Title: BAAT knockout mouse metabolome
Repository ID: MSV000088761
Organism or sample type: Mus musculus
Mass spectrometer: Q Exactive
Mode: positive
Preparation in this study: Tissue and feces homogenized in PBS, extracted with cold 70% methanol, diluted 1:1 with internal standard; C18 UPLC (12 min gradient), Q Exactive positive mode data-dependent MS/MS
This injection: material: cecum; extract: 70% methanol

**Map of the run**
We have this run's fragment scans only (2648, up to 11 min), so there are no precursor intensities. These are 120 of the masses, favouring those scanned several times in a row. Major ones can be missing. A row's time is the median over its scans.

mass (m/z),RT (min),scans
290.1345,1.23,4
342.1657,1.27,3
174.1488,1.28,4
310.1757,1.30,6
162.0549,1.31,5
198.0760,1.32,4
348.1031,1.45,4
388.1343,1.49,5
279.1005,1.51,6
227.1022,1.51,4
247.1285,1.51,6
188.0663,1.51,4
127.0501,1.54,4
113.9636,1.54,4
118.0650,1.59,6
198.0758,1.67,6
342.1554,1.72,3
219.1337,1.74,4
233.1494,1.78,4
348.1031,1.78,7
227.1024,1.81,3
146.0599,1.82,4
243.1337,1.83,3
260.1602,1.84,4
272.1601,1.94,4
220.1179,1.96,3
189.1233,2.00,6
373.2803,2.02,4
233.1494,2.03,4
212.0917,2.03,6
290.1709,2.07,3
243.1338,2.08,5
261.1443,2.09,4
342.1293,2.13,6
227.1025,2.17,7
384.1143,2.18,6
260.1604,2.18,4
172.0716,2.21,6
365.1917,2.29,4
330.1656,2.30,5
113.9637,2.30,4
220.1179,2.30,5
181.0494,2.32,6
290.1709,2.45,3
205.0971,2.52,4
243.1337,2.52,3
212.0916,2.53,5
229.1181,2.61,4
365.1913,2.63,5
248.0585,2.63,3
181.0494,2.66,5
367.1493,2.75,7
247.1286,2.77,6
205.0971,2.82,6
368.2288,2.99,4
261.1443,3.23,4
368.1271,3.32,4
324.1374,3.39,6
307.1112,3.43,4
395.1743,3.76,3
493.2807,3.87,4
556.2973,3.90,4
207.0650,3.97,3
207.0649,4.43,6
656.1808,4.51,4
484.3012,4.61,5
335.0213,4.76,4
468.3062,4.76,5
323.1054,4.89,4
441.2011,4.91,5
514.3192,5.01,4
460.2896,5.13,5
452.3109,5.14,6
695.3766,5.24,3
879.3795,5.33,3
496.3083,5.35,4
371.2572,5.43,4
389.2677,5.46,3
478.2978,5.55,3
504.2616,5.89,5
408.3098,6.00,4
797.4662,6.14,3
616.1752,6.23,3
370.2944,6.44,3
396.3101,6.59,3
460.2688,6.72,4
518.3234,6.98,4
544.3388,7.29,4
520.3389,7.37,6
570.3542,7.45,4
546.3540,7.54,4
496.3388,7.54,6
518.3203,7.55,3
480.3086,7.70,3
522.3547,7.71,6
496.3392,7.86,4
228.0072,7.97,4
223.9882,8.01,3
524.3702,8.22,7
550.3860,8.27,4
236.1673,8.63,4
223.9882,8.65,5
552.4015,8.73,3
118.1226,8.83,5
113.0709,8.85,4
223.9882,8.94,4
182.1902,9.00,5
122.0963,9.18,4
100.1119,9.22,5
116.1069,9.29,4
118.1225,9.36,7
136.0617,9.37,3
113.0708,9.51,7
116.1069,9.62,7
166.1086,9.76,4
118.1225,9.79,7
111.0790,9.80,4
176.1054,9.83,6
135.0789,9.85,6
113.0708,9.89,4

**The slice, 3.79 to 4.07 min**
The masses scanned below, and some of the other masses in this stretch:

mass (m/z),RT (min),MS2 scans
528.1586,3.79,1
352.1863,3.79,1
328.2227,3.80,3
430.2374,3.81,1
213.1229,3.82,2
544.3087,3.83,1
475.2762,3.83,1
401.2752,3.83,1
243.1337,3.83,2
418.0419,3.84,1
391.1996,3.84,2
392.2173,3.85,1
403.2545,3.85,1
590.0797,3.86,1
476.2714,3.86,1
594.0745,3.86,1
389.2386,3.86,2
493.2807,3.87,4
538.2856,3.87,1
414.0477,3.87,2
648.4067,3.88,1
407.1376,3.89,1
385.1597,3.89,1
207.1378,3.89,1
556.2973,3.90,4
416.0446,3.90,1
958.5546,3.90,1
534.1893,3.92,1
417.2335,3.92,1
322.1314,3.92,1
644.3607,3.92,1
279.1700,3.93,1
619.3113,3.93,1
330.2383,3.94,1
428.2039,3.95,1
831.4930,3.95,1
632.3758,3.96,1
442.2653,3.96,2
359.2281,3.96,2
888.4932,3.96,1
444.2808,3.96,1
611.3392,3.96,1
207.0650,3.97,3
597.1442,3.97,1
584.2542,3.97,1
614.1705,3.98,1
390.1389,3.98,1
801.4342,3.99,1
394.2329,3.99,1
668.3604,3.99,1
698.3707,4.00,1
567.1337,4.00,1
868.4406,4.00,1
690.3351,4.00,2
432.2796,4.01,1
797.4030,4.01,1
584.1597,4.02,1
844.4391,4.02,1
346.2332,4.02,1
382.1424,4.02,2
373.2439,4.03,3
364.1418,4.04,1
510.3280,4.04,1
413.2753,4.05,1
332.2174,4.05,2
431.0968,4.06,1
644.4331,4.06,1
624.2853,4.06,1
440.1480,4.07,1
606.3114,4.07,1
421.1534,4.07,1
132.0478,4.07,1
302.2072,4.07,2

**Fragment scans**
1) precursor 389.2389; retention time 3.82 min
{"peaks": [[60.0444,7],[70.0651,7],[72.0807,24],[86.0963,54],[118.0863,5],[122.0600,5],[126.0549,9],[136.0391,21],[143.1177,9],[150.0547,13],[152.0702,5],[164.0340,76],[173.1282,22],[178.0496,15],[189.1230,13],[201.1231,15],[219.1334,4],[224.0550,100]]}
Ion formula probably C17H33N4O6+. Confidence 0.69.
Assigned peaks: m/z 219.1334 C9H19N2O4+ | m/z 201.1231 C9H17N2O3+ | m/z 189.1230 C8H17N2O3+ | m/z 178.0496 C9H8NO3+ | m/z 173.1282 C8H17N2O2+ | m/z 164.0340 C8H6NO3+ | m/z 152.0702 C8H10NO2+ | m/z 150.0547 C8H8NO2+ | m/z 143.1177 C7H15N2O+ | m/z 136.0391 C7H6NO2+ | m/z 126.0549 C6H8NO2+ | m/z 122.0600 C7H8NO+ | m/z 118.0863 C5H12NO2+ | m/z 86.0963 C5H12N+ | m/z 72.0807 C4H10N+ | m/z 70.0651 C4H8N+ | m/z 60.0444 C2H6NO+

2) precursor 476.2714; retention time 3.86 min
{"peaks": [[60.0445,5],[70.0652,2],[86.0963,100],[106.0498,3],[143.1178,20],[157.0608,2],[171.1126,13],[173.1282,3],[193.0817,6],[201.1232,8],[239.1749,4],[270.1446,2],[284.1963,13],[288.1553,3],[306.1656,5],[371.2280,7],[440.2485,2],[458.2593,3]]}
Likely formula C20H37N5O8 ([M+H]+, ion C20H38N5O8+). Confidence 0.98.
Assigned peaks: m/z 371.2280 C17H31N4O5+ | m/z 306.1656 C12H24N3O6+ | m/z 284.1963 C14H26N3O3+ | m/z 201.1232 C9H17N2O3+ | m/z 193.0817 C6H13N2O5+ | m/z 171.1126 C8H15N2O2+ | m/z 143.1178 C7H15N2O+ | m/z 86.0963 C5H12N+ | m/z 60.0445 C2H6NO+

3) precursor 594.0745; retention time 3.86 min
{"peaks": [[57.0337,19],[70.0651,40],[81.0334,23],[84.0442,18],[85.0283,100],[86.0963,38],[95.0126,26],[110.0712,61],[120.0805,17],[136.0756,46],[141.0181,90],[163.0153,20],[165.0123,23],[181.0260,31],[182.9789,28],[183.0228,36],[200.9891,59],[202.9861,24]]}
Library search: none. No confident formula. Small ions: 141.0181 C6H5O4+, 136.0756 C8H10NO+, 120.0805 C8H10N+, 110.0712 C5H8N3+, 95.0126 C5H3O2+, 86.0963 C5H12N+, 85.0283 C4H5O2+, 84.0442 C4H6NO+, 81.0334 C5H5O+, 70.0651 C4H8N+, 57.0337 C3H5O+. Commonly read as 136.0756 (tyrosine immonium), 120.0805 (phenylalanine immonium), 110.0712 (histidine immonium), though other structures fit.

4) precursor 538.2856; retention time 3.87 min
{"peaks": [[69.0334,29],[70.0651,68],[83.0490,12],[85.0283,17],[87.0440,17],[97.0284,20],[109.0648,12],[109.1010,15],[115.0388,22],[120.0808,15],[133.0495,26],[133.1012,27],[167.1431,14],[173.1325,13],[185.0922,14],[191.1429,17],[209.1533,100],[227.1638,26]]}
Composition C24H44NO12+; not identified further. Confidence 0.92.
Assigned peaks: m/z 227.1638 C13H23O3+ | m/z 209.1533 C13H21O2+ | m/z 191.1429 C13H19O+ | m/z 173.1325 C13H17+ | m/z 167.1431 C11H19O+ | m/z 133.1012 C10H13+ | m/z 133.0495 C5H9O4+ | m/z 115.0388 C5H7O3+ | m/z 109.1010 C8H13+ | m/z 109.0648 C7H9O+ | m/z 97.0284 C5H5O2+ | m/z 87.0440 C4H7O2+ | m/z 85.0283 C4H5O2+ | m/z 83.0490 C5H7O+ | m/z 69.0334 C4H5O+

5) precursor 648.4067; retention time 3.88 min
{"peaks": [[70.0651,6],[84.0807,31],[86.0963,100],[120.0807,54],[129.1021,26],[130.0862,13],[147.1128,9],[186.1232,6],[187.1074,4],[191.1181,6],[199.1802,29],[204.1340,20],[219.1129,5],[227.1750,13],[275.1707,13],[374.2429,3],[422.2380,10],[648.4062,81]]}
Tentatively CCC(C)C(NC(=O)C(N)CC(C)C)C(=O)NC(Cc1ccccc1)C(=O)NC(C)C(=O)NCC(=O)NC(CCCCN)C(=O)O or a related isomer (C32H53N7O7, [M+H]+). Confidence 0.56.
Assigned peaks: m/z 648.4062 C32H54N7O7+ precursor | m/z 422.2380 C20H32N5O5+ | m/z 275.1707 C11H23N4O4+ | m/z 227.1750 C12H23N2O2+ | m/z 219.1129 C12H15N2O2+ | m/z 204.1340 C8H18N3O3+ | m/z 199.1802 C11H23N2O+ | m/z 191.1181 C11H15N2O+ | m/z 187.1074 C8H15N2O3+ | m/z 186.1232 C8H16N3O2+ | m/z 147.1128 C6H15N2O2+ | m/z 130.0862 C6H12NO2+ | m/z 129.1021 C6H13N2O+ | m/z 120.0807 C8H10N+ | m/z 86.0963 C5H12N+ | m/z 84.0807 C5H10N+ | m/z 70.0651 C4H8N+

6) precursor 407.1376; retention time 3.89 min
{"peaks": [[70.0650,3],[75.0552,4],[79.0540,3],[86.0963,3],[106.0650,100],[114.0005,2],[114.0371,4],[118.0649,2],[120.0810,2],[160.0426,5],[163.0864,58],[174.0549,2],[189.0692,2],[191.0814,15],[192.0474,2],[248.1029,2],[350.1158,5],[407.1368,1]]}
Tentatively CNC(=O)NC(C(=O)NC1C(=O)N2C1SC(C)(C)C2C(=O)O)c1ccccc1 or a related isomer (C18H22N4O5S, [M+H]+). Confidence 0.52.
Assigned peaks: m/z 407.1368 C18H23N4O5S+ precursor | m/z 350.1158 C16H20N3O4S+ | m/z 191.0814 C10H11N2O2+ | m/z 163.0864 C9H11N2O+ | m/z 160.0426 C6H10NO2S+ | m/z 114.0371 C5H8NS+ | m/z 106.0650 C7H8N+ | m/z 75.0552 C2H7N2O+

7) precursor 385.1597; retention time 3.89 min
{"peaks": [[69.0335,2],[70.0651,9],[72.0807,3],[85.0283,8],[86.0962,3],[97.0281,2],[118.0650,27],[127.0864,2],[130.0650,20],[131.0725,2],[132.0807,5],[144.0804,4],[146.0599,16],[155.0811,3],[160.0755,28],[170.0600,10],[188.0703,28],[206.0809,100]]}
Likely formula C17H21NO8 ([M+NH4]+, ion C17H25N2O8+). Confidence 0.98. Class: Indoles and derivatives.
Chance of each structure for C17H21NO8 [M+NH4]+: O=C(O)C(Cc1c[nH]c2ccccc12)OC1OC(CO)C(O)C(O)C1O (in silico) (12%) | something else (88%)
Assigned peaks: m/z 206.0809 C11H12NO3+ | m/z 188.0703 C11H10NO2+ | m/z 170.0600 C11H8NO+ | m/z 160.0755 C10H10NO+ | m/z 146.0599 C9H8NO+ | m/z 132.0807 C9H10N+ | m/z 130.0650 C9H8N+ | m/z 118.0650 C8H8N+ | m/z 85.0283 C4H5O2+ | m/z 70.0651 C4H8N+

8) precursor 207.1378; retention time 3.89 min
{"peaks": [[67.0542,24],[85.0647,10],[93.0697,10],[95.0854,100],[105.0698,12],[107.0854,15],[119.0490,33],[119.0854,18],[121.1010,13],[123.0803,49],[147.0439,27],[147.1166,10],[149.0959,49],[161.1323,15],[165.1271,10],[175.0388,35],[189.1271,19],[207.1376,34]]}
Composition C13H19O2+; not identified further. Confidence 1.00.
Assigned peaks: m/z 207.1376 C13H19O2+ precursor | m/z 189.1271 C13H17O+ | m/z 165.1271 C11H17O+ | m/z 161.1323 C12H17+ | m/z 149.0959 C10H13O+ | m/z 147.1166 C11H15+ | m/z 123.0803 C8H11O+ | m/z 121.1010 C9H13+ | m/z 119.0854 C9H11+ | m/z 119.0490 C8H7O+ | m/z 107.0854 C8H11+ | m/z 105.0698 C8H9+ | m/z 95.0854 C7H11+ | m/z 93.0697 C7H9+ | m/z 85.0647 C5H9O+ | m/z 67.0542 C5H7+

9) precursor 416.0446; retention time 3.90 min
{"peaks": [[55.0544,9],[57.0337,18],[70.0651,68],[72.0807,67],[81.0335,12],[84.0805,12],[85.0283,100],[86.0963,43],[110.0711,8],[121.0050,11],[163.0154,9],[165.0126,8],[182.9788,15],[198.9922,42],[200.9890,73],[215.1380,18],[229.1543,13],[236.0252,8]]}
Ion formula probably C12H23Cl3NO8+. What was isolated is the M+2 isotope of that ion. Confidence 0.69.

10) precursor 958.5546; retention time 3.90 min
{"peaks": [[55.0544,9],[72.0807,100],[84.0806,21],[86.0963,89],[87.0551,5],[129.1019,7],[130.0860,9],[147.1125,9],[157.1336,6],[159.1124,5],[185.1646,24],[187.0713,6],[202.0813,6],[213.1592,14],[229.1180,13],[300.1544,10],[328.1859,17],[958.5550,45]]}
Ion formula probably C42H76N11O14+. Confidence 0.89.
Assigned peaks: m/z 958.5550 C42H76N11O14+ precursor | m/z 328.1859 C15H26N3O5+ | m/z 300.1544 C13H22N3O5+ | m/z 229.1180 C10H17N2O4+ | m/z 213.1592 C11H21N2O2+ | m/z 202.0813 C7H12N3O4+ | m/z 187.0713 C7H11N2O4+ | m/z 185.1646 C10H21N2O+ | m/z 159.1124 C7H15N2O2+ | m/z 157.1336 C8H17N2O+ | m/z 147.1125 C6H15N2O2+ | m/z 130.0860 C6H12NO2+ | m/z 129.1019 C6H13N2O+ | m/z 87.0551 C3H7N2O+ | m/z 86.0963 C5H12N+ | m/z 84.0806 C5H10N+ | m/z 72.0807 C4H10N+ | m/z 55.0544 C4H7+

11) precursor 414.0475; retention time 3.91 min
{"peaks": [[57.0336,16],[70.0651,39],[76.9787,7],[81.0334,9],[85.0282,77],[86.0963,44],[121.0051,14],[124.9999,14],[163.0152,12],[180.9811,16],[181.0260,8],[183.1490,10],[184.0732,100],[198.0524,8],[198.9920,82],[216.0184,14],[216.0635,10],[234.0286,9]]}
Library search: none. Ranked ion formulas (unconfirmed): C14H19NNaO8P2+, score 0.12. Small ions: 86.0963 C5H12N+, 85.0282 C4H5O2+, 81.0334 C5H5O+, 70.0651 C4H8N+, 57.0336 C3H5O+. Commonly read as 70.0651 (proline immonium), though other structures fit.

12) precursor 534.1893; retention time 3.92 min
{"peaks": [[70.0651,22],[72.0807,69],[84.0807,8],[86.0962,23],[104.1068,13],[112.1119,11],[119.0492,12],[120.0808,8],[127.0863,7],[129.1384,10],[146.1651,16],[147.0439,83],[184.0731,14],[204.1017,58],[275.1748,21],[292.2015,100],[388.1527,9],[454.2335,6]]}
Likely formula C25H31N3O8S ([M+H]+, ion C25H32N3O8S+). Confidence 0.82.
Chance of each structure for C25H31N3O8S [M+H]+: O=C(C=Cc1ccc(O)cc1)NCCCCNCCCNC(=O)C=Cc1ccc(O)c(OS(=O)(=O)O)c1 (in silico) (12%) | O=C(C=Cc1ccc(O)cc1)NCCCCNCCCNC(=O)C=Cc1ccc(OS(=O)(=O)O)c(O)c1 (in silico) (5%) | something else (83%)
Assigned peaks: m/z 454.2335 C25H32N3O5+ | m/z 292.2015 C16H26N3O2+ | m/z 275.1748 C16H23N2O2+ | m/z 204.1017 C12H14NO2+ | m/z 147.0439 C9H7O2+ | m/z 146.1651 C7H20N3+ | m/z 129.1384 C7H17N2+ | m/z 127.0863 C6H11N2O+ | m/z 120.0808 C8H10N+ | m/z 119.0492 C8H7O+ | m/z 112.1119 C7H14N+ | m/z 104.1068 C5H14NO+ | m/z 86.0962 C5H12N+ | m/z 84.0807 C5H10N+ | m/z 72.0807 C4H10N+ | m/z 70.0651 C4H8N+

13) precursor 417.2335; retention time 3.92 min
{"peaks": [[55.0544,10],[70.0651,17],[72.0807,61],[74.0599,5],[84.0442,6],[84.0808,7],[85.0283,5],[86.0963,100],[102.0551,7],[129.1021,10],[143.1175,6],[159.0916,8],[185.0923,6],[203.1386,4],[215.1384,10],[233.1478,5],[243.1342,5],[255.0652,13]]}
Likely formula C18H32N4O7 ([M+H]+, ion C18H33N4O7+). Confidence 0.94.
Assigned peaks: m/z 243.1342 C11H19N2O4+ | m/z 215.1384 C10H19N2O3+ | m/z 203.1386 C9H19N2O3+ | m/z 185.0923 C8H13N2O3+ | m/z 159.0916 C10H11N2+ | m/z 143.1175 C7H15N2O+ | m/z 129.1021 C6H13N2O+ | m/z 102.0551 C4H8NO2+ | m/z 86.0963 C5H12N+ | m/z 85.0283 C4H5O2+ | m/z 84.0808 C5H10N+ | m/z 84.0442 C4H6NO+ | m/z 74.0599 C3H8NO+ | m/z 72.0807 C4H10N+ | m/z 70.0651 C4H8N+ | m/z 55.0544 C4H7+

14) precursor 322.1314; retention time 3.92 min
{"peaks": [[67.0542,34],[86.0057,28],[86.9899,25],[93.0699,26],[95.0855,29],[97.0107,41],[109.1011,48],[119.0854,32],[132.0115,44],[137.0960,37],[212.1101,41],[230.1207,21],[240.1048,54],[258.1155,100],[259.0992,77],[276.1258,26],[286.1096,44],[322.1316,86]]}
Likely formula C13H23NO6S ([M+H]+, ion C13H24NO6S+). Confidence 0.97.
Assigned peaks: m/z 322.1316 C13H24NO6S+ precursor | m/z 286.1096 C13H20NO4S+ | m/z 276.1258 C12H22NO4S+ | m/z 259.0992 C12H19O4S+ | m/z 258.1155 C12H20NO3S+ | m/z 240.1048 C12H18NO2S+ | m/z 230.1207 C11H20NO2S+ | m/z 212.1101 C11H18NOS+ | m/z 137.0960 C9H13O+ | m/z 132.0115 C4H6NO2S+ | m/z 119.0854 C9H11+ | m/z 109.1011 C8H13+ | m/z 97.0107 C5H5S+ | m/z 95.0855 C7H11+ | m/z 93.0699 C7H9+ | m/z 86.9899 C3H3OS+ | m/z 86.0057 C3H4NS+ | m/z 67.0542 C5H7+

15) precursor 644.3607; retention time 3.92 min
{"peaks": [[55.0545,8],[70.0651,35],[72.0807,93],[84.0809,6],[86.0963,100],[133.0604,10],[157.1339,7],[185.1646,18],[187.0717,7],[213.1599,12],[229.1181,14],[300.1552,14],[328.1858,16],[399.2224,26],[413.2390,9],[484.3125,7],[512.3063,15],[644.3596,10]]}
Likely formula C28H49N7O10 ([M+H]+, ion C28H50N7O10+). Confidence 0.88.
Assigned peaks: m/z 644.3596 C28H50N7O10+ precursor | m/z 512.3063 C24H42N5O7+ | m/z 328.1858 C15H26N3O5+ | m/z 300.1552 C13H22N3O5+ | m/z 229.1181 C10H17N2O4+ | m/z 213.1599 C11H21N2O2+ | m/z 185.1646 C10H21N2O+ | m/z 157.1339 C8H17N2O+ | m/z 133.0604 C4H9N2O3+ | m/z 86.0963 C5H12N+ | m/z 84.0809 C5H10N+ | m/z 72.0807 C4H10N+ | m/z 70.0651 C4H8N+ | m/z 55.0545 C4H7+

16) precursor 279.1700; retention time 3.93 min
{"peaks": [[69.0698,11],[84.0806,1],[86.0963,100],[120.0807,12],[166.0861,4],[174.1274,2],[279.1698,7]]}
Tentatively H-Ile-Phe, CCC(C)C(N)C(=O)NC(Cc1ccccc1)C(=O)O or a related isomer (C15H22N2O3, [M+H]+). Confidence 0.53. Class: Carboxylic acids and derivatives.
Chance of each structure for C15H22N2O3 [M+H]+: H-Ile-Phe, CCC(C)C(N)C(=O)NC(Cc1ccccc1)C(=O)O (15%) | H-Leu-Phe-OH, CC(C)CC(N)C(=O)NC(Cc1ccccc1)C(=O)O (4%) | something else (81%)
Assigned peaks: m/z 279.1698 C15H23N2O3+ precursor | m/z 166.0861 C9H12NO2+ | m/z 120.0807 C8H10N+ | m/z 86.0963 C5H12N+ | m/z 69.0698 C5H9+

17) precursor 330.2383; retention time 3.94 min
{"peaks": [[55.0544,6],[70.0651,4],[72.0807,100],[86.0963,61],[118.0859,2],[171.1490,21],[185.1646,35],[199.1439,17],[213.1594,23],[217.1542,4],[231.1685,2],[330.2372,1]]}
Tentatively Val-Val-Ile, CCC(C)C(NC(=O)C(NC(=O)C(N)C(C)C)C(C)C)C(=O)O or a related isomer (C16H31N3O4, [M+H]+). Confidence 0.53.
Chance of each structure for C16H31N3O4 [M+H]+: Val-Val-Ile, CCC(C)C(NC(=O)C(NC(=O)C(N)C(C)C)C(C)C)C(=O)O (21%) | Val-Ile-Val, CCC(C)C(NC(=O)C(N)C(C)C)C(=O)NC(C(=O)O)C(C)C (13%) | something else (66%)
Assigned peaks: m/z 330.2372 C16H32N3O4+ precursor | m/z 213.1594 C11H21N2O2+ | m/z 199.1439 C10H19N2O2+ | m/z 185.1646 C10H21N2O+ | m/z 171.1490 C9H19N2O+ | m/z 86.0963 C5H12N+ | m/z 72.0807 C4H10N+ | m/z 55.0544 C4H7+

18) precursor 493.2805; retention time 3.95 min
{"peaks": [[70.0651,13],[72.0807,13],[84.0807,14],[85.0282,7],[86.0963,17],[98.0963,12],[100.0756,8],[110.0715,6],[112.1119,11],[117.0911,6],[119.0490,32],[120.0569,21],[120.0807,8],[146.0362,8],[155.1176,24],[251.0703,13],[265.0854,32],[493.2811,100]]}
Likely formula C28H36N4O4 ([M+H]+, ion C28H37N4O4+). Confidence 0.75.
Chance of each structure for C28H36N4O4 [M+H]+: O=C1C2c3cc(ccc3OC2c2ccc(O)cc2)C2CC(O)=NCCCN1CCCCNCCCN2 (24%) | O=C1CC2NCCCNCCCCN(CCCN1)C(=O)C=Cc1ccc(O)c(c1)Oc1ccc2cc1 (20%) | O=C1CC2NCCCNCCCCN(CCCN1)C(=O)C1c3c(cccc32)OC1c1ccc(O)cc1 (6%) | O=C1CC2NCCCCNCCCN(CCCN1)C(=O)C1c3cc2ccc3OC1c1ccc(O)cc1 (3%) | something else (47%)
Assigned peaks: m/z 493.2811 C28H37N4O4+ precursor | m/z 265.0854 C17H13O3+ | m/z 251.0703 C16H11O3+ | m/z 155.1176 C8H15N2O+ | m/z 146.0362 C9H6O2+• | m/z 120.0807 C8H10N+ | m/z 120.0569 C8H8O+• | m/z 119.0490 C8H7O+ | m/z 117.0911 C6H13O2+ | m/z 112.1119 C7H14N+ | m/z 110.0715 C5H8N3+ | m/z 100.0756 C5H10NO+ | m/z 98.0963 C6H12N+ | m/z 86.0963 C5H12N+ | m/z 85.0282 C4H5O2+ | m/z 84.0807 C5H10N+ | m/z 72.0807 C4H10N+ | m/z 70.0651 C4H8N+

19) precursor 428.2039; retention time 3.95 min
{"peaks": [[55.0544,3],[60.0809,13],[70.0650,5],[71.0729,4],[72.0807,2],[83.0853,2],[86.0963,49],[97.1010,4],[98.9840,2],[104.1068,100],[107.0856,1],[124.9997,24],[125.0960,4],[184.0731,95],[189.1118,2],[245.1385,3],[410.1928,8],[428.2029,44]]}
Likely the lipid LPC 9:1;O2 (C17H34NO9P, [M+H]+). Confidence 0.78.
Assigned peaks: m/z 428.2029 C17H35NO9P+ precursor | m/z 410.1928 C17H33NO8P+ | m/z 184.0731 C5H15NO4P+ | m/z 125.0960 C8H13O+ | m/z 124.9997 C2H6O4P+ | m/z 104.1068 C5H14NO+ | m/z 86.0963 C5H12N+ | m/z 70.0650 C4H8N+ | m/z 60.0809 C3H10N+

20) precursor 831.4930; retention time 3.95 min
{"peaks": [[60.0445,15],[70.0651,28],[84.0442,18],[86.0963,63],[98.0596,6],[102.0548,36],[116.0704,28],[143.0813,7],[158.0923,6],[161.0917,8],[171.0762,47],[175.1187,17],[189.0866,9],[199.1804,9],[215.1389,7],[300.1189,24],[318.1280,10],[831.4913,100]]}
Ion formula probably C36H67N10O12+. Confidence 0.52.
Assigned peaks: m/z 831.4913 C36H67N10O12+ precursor | m/z 215.1389 C10H19N2O3+ | m/z 199.1804 C11H23N2O+ | m/z 189.0866 C7H13N2O4+ | m/z 175.1187 C6H15N4O2+ | m/z 171.0762 C7H11N2O3+ | m/z 161.0917 C6H13N2O3+ | m/z 158.0923 C6H12N3O2+ | m/z 143.0813 C6H11N2O2+ | m/z 116.0704 C5H10NO2+ | m/z 102.0548 C4H8NO2+ | m/z 98.0596 C5H8NO+ | m/z 86.0963 C5H12N+ | m/z 84.0442 C4H6NO+ | m/z 70.0651 C4H8N+ | m/z 60.0445 C2H6NO+

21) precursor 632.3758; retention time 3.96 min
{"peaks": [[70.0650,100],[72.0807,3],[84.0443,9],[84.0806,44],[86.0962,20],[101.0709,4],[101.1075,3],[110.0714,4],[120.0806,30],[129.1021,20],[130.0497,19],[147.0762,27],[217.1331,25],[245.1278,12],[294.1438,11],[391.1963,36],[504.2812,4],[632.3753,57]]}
Likely formula C31H49N7O7 ([M+H]+, ion C31H50N7O7+). Confidence 0.91.
Assigned peaks: m/z 632.3753 C31H50N7O7+ precursor | m/z 391.1963 C19H27N4O5+ | m/z 294.1438 C14H20N3O4+ | m/z 245.1278 C14H17N2O2+ | m/z 217.1331 C13H17N2O+ | m/z 147.0762 C5H11N2O3+ | m/z 130.0497 C5H8NO3+ | m/z 129.1021 C6H13N2O+ | m/z 120.0806 C8H10N+ | m/z 101.0709 C4H9N2O+ | m/z 86.0962 C5H12N+ | m/z 84.0806 C5H10N+ | m/z 84.0443 C4H6NO+ | m/z 70.0650 C4H8N+

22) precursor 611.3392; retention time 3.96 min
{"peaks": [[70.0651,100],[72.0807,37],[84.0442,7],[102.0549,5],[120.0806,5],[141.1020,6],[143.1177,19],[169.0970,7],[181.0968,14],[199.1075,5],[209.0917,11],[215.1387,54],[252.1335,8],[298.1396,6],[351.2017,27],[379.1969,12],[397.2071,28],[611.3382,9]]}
Likely formula C28H46N6O9 ([M+H]+, ion C28H47N6O9+). Confidence 0.92. Class: Polypeptides.
Chance of each structure for C28H46N6O9 [M+H]+: CC(NC(=O)C1CCCN1C(=O)C(N)CCC(=O)O)C(=O)NC(C(=O)N1CCCC1C(=O)NC(C(=O)O)C(C)C)C(C)C (in silico) (17%) | something else (83%)
Assigned peaks: m/z 611.3382 C28H47N6O9+ precursor | m/z 397.2071 C18H29N4O6+ | m/z 298.1396 C13H20N3O5+ | m/z 252.1335 C12H18N3O3+ | m/z 215.1387 C10H19N2O3+ | m/z 209.0917 C10H13N2O3+ | m/z 199.1075 C9H15N2O3+ | m/z 181.0968 C9H13N2O2+ | m/z 169.0970 C8H13N2O2+ | m/z 143.1177 C7H15N2O+ | m/z 141.1020 C7H13N2O+ | m/z 120.0806 C8H10N+ | m/z 102.0549 C4H8NO2+ | m/z 84.0442 C4H6NO+ | m/z 72.0807 C4H10N+ | m/z 70.0651 C4H8N+

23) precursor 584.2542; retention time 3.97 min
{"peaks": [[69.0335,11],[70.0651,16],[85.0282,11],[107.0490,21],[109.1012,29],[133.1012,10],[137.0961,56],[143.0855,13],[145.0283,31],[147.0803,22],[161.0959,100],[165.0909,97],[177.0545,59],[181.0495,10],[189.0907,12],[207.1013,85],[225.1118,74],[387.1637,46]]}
Composition C24H42NO15+; not identified further. Confidence 0.99.
Assigned peaks: m/z 387.1637 C18H27O9+ | m/z 225.1118 C12H17O4+ | m/z 207.1013 C12H15O3+ | m/z 189.0907 C12H13O2+ | m/z 181.0495 C9H9O4+ | m/z 177.0545 C10H9O3+ | m/z 165.0909 C10H13O2+ | m/z 161.0959 C11H13O+ | m/z 147.0803 C10H11O+ | m/z 145.0283 C9H5O2+ | m/z 143.0855 C11H11+ | m/z 137.0961 C9H13O+ | m/z 133.1012 C10H13+ | m/z 109.1012 C8H13+ | m/z 107.0490 C7H7O+ | m/z 85.0282 C4H5O2+ | m/z 69.0335 C4H5O+

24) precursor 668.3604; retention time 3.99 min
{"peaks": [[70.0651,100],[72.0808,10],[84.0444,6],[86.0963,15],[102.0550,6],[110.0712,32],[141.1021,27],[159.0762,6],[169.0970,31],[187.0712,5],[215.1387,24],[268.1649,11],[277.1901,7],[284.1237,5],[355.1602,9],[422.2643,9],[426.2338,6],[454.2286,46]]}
Likely formula C30H49N7O10 ([M+H]+, ion C30H50N7O10+). Confidence 0.94.
Assigned peaks: m/z 454.2286 C20H32N5O7+ | m/z 422.2643 C22H36N3O5+ | m/z 284.1237 C12H18N3O5+ | m/z 277.1901 C16H25N2O2+ | m/z 268.1649 C13H22N3O3+ | m/z 215.1387 C10H19N2O3+ | m/z 187.0712 C7H11N2O4+ | m/z 169.0970 C8H13N2O2+ | m/z 159.0762 C6H11N2O3+ | m/z 141.1021 C7H13N2O+ | m/z 110.0712 C5H8N3+ | m/z 102.0550 C4H8NO2+ | m/z 86.0963 C5H12N+ | m/z 84.0444 C4H6NO+ | m/z 72.0808 C4H10N+ | m/z 70.0651 C4H8N+

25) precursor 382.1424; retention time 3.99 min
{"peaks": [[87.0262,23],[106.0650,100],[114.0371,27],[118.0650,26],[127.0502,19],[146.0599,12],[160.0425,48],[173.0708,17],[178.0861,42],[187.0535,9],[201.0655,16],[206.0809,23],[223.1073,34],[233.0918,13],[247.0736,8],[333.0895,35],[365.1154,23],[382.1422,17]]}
Likely formula C17H23N3O5S ([M+H]+, ion C17H24N3O5S+). Confidence 0.79. Class: Carboxylic acids and derivatives.
Chance of each structure for C17H23N3O5S [M+H]+: COC(=O)C(NC(=O)C(N)c1ccccc1)C1NC(C(=O)O)C(C)(C)S1 (in silico) (14%) | something else (86%)
Assigned peaks: m/z 382.1422 C17H24N3O5S+ precursor | m/z 365.1154 C17H21N2O5S+ | m/z 333.0895 C16H17N2O4S+ | m/z 233.0918 C12H13N2O3+ | m/z 223.1073 C11H15N2O3+ | m/z 206.0809 C11H12NO3+ | m/z 201.0655 C11H9N2O2+ | m/z 178.0861 C10H12NO2+ | m/z 173.0708 C10H9N2O+ | m/z 160.0425 C6H10NO2S+ | m/z 146.0599 C9H8NO+ | m/z 127.0502 C5H7N2O2+ | m/z 118.0650 C8H8N+ | m/z 114.0371 C5H8NS+ | m/z 106.0650 C7H8N+ | m/z 87.0262 C4H7S+

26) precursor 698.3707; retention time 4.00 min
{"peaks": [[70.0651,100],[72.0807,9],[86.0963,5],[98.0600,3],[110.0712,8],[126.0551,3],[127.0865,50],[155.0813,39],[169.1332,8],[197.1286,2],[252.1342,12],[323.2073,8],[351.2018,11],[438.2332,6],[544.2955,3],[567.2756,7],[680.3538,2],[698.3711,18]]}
Likely formula C31H51N7O11 ([M+H]+, ion C31H52N7O11+). Confidence 0.91.
Chance of each structure for C31H51N7O11 [M+H]+: CCC(C)C(NC(=O)C(CCC(=O)O)NC(=O)C(CO)NC(=O)C(NC(=O)C1CCCN1C(=O)C1CCCN1C(=O)CN)C(C)C)C(=O)O (in silico) (7%) | CC(C)CC(NC(=O)C(CCC(=O)O)NC(=O)C(CO)NC(=O)C(NC(=O)C1CCCN1C(=O)C1CCCN1C(=O)CN)C(C)C)C(=O)O (in silico) (6%) | something else (87%)
Assigned peaks: m/z 698.3711 C31H52N7O11+ precursor | m/z 567.2756 C25H39N6O9+ | m/z 252.1342 C12H18N3O3+ | m/z 169.1332 C9H17N2O+ | m/z 155.0813 C7H11N2O2+ | m/z 127.0865 C6H11N2O+ | m/z 110.0712 C5H8N3+ | m/z 86.0963 C5H12N+ | m/z 72.0807 C4H10N+ | m/z 70.0651 C4H8N+

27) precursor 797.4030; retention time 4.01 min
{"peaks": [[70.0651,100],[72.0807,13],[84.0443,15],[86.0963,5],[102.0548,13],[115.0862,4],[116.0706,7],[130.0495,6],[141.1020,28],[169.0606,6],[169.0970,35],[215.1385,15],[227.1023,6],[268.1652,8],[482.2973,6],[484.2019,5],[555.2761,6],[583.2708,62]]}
Likely formula C35H56N8O13 ([M+H]+, ion C35H57N8O13+). Confidence 0.92.
Assigned peaks: m/z 583.2708 C25H39N6O10+ | m/z 268.1652 C13H22N3O3+ | m/z 227.1023 C10H15N2O4+ | m/z 215.1385 C10H19N2O3+ | m/z 169.0970 C8H13N2O2+ | m/z 169.0606 C7H9N2O3+ | m/z 141.1020 C7H13N2O+ | m/z 130.0495 C5H8NO3+ | m/z 116.0706 C5H10NO2+ | m/z 115.0862 C5H11N2O+ | m/z 102.0548 C4H8NO2+ | m/z 86.0963 C5H12N+ | m/z 84.0443 C4H6NO+ | m/z 72.0807 C4H10N+ | m/z 70.0651 C4H8N+

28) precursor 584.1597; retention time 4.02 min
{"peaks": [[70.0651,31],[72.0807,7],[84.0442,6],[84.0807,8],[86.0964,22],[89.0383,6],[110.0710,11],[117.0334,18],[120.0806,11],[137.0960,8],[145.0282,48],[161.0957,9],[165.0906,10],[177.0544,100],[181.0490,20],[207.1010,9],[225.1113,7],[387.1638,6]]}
Ion formula probably C25H30NO15+. Confidence 0.66.
Assigned peaks: m/z 225.1113 C12H17O4+ | m/z 207.1010 C12H15O3+ | m/z 181.0490 C9H9O4+ | m/z 177.0544 C10H9O3+ | m/z 165.0906 C10H13O2+ | m/z 161.0957 C11H13O+ | m/z 145.0282 C9H5O2+ | m/z 137.0960 C9H13O+ | m/z 117.0334 C8H5O+ | m/z 89.0383 C7H5+

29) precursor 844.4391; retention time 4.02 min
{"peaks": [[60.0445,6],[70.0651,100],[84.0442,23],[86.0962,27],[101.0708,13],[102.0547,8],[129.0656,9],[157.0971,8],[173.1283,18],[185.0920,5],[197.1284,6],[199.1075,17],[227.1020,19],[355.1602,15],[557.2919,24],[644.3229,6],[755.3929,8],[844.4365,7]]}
Likely formula C36H61N9O14 ([M+H]+, ion C36H62N9O14+). Confidence 0.95.
Assigned peaks: m/z 844.4365 C36H62N9O14+ precursor | m/z 755.3929 C33H55N8O12+ | m/z 644.3229 C27H46N7O11+ | m/z 227.1020 C10H15N2O4+ | m/z 199.1075 C9H15N2O3+ | m/z 197.1284 C10H17N2O2+ | m/z 185.0920 C8H13N2O3+ | m/z 173.1283 C8H17N2O2+ | m/z 157.0971 C7H13N2O2+ | m/z 129.0656 C5H9N2O2+ | m/z 102.0547 C4H8NO2+ | m/z 101.0708 C4H9N2O+ | m/z 86.0962 C5H12N+ | m/z 84.0442 C4H6NO+ | m/z 70.0651 C4H8N+ | m/z 60.0445 C2H6NO+

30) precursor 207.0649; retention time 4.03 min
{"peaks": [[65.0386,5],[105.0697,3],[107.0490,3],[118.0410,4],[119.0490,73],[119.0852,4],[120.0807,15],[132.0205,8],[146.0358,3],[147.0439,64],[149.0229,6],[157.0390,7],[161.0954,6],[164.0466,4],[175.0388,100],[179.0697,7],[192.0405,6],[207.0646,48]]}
Level 4: C11H11O4+.
Assigned peaks: m/z 207.0646 C11H11O4+ precursor | m/z 179.0697 C10H11O3+ | m/z 175.0388 C10H7O3+ | m/z 149.0229 C8H5O3+ | m/z 147.0439 C9H7O2+ | m/z 119.0490 C8H7O+ | m/z 65.0386 C5H5+

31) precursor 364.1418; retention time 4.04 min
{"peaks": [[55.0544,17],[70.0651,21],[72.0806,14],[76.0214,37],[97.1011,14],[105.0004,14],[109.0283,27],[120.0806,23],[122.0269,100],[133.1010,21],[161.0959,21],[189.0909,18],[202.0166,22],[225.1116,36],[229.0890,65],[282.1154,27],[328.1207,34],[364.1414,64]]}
Likely formula C15H25NO7S ([M+H]+, ion C15H26NO7S+). Confidence 0.89. Class: Carboxylic acids and derivatives.
Chance of each structure for C15H25NO7S [M+H]+: NC(CSC(CC(=O)CCCCCCCC(=O)O)C(=O)O)C(=O)O (in silico) (17%) | something else (83%)
Assigned peaks: m/z 364.1414 C15H26NO7S+ precursor | m/z 328.1207 C15H22NO5S+ | m/z 282.1154 C14H20NO3S+ | m/z 229.0890 C11H17O3S+ | m/z 225.1116 C12H17O4+ | m/z 202.0166 C7H8NO4S+ | m/z 189.0909 C12H13O2+ | m/z 161.0959 C11H13O+ | m/z 133.1010 C10H13+ | m/z 122.0269 C3H8NO2S+ | m/z 120.0806 C8H10N+ | m/z 109.0283 C6H5O2+ | m/z 105.0004 C3H5O2S+ | m/z 97.1011 C7H13+ | m/z 76.0214 C2H6NS+ | m/z 72.0806 C4H10N+ | m/z 70.0651 C4H8N+ | m/z 55.0544 C4H7+

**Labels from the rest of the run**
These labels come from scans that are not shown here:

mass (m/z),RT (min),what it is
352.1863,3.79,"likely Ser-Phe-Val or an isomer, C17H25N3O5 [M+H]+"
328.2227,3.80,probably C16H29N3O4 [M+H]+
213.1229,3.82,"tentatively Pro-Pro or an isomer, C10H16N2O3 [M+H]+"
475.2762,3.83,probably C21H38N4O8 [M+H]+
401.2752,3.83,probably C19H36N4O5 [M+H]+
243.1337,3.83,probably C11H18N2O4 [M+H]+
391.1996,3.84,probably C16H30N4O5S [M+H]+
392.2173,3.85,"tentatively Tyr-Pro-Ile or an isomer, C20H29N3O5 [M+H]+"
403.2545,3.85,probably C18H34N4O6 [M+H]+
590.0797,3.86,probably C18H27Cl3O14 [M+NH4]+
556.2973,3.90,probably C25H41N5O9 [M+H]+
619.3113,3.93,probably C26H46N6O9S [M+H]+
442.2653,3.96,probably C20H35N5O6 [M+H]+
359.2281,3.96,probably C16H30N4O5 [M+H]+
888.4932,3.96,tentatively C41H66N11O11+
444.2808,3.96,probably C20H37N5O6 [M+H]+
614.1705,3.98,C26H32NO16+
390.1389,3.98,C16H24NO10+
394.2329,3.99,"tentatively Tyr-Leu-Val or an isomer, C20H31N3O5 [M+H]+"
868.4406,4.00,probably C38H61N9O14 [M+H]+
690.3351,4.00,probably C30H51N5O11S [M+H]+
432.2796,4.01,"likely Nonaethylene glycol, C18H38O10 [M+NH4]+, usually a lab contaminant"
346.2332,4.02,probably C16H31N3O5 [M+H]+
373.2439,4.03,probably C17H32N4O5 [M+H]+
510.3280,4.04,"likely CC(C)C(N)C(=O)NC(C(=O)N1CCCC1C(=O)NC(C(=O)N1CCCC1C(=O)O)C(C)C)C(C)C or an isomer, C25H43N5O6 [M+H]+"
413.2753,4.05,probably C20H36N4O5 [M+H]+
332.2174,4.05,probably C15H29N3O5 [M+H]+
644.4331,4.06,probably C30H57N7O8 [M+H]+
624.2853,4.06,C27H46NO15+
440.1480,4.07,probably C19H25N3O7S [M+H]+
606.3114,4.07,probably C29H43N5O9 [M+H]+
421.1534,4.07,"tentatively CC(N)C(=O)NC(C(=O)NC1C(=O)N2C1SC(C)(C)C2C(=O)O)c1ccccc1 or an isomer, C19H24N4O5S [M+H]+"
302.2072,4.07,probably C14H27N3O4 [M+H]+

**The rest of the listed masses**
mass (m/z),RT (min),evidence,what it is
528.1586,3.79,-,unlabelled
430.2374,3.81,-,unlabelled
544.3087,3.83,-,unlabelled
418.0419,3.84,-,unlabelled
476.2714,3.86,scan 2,probably C20H37N5O8 [M+H]+
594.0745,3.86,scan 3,unlabelled
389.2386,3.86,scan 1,tentatively C17H33N4O6+
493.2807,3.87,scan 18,probably C28H36N4O4 [M+H]+
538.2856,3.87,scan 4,C24H44NO12+
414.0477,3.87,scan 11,unlabelled
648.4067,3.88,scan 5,"tentatively CCC(C)C(NC(=O)C(N)CC(C)C)C(=O)NC(Cc1ccccc1)C(=O)NC(C)C(=O)NCC(=O)NC(CCCCN)C(=O)O or an isomer, C32H53N7O7 [M+H]+"
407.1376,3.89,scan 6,"tentatively CNC(=O)NC(C(=O)NC1C(=O)N2C1SC(C)(C)C2C(=O)O)c1ccccc1 or an isomer, C18H22N4O5S [M+H]+"
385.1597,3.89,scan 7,probably C17H21NO8 [M+NH4]+
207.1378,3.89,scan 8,C13H19O2+
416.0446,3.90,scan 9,perhaps an isotope peak of C12H23Cl3NO8+
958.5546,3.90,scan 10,tentatively C42H76N11O14+
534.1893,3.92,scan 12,probably C25H31N3O8S [M+H]+
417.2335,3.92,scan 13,probably C18H32N4O7 [M+H]+
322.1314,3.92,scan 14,probably C13H23NO6S [M+H]+
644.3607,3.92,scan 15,probably C28H49N7O10 [M+H]+
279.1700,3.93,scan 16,"tentatively H-Ile-Phe or an isomer, C15H22N2O3 [M+H]+"
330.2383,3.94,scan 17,"tentatively Val-Val-Ile or an isomer, C16H31N3O4 [M+H]+"
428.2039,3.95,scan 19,"likely LPC 9:1;O2, C17H34NO9P [M+H]+"
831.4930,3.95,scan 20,tentatively C36H67N10O12+
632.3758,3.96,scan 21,probably C31H49N7O7 [M+H]+
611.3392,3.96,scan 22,probably C28H46N6O9 [M+H]+
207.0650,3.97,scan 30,C11H11O4+
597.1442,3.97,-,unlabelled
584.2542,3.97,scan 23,C24H42NO15+
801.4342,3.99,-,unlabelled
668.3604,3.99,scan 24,probably C30H49N7O10 [M+H]+
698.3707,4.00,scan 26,probably C31H51N7O11 [M+H]+
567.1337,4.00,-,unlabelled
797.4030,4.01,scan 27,probably C35H56N8O13 [M+H]+
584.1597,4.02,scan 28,tentatively C25H30NO15+
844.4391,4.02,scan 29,probably C36H61N9O14 [M+H]+
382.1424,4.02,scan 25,probably C17H23N3O5S [M+H]+
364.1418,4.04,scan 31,probably C15H25NO7S [M+H]+
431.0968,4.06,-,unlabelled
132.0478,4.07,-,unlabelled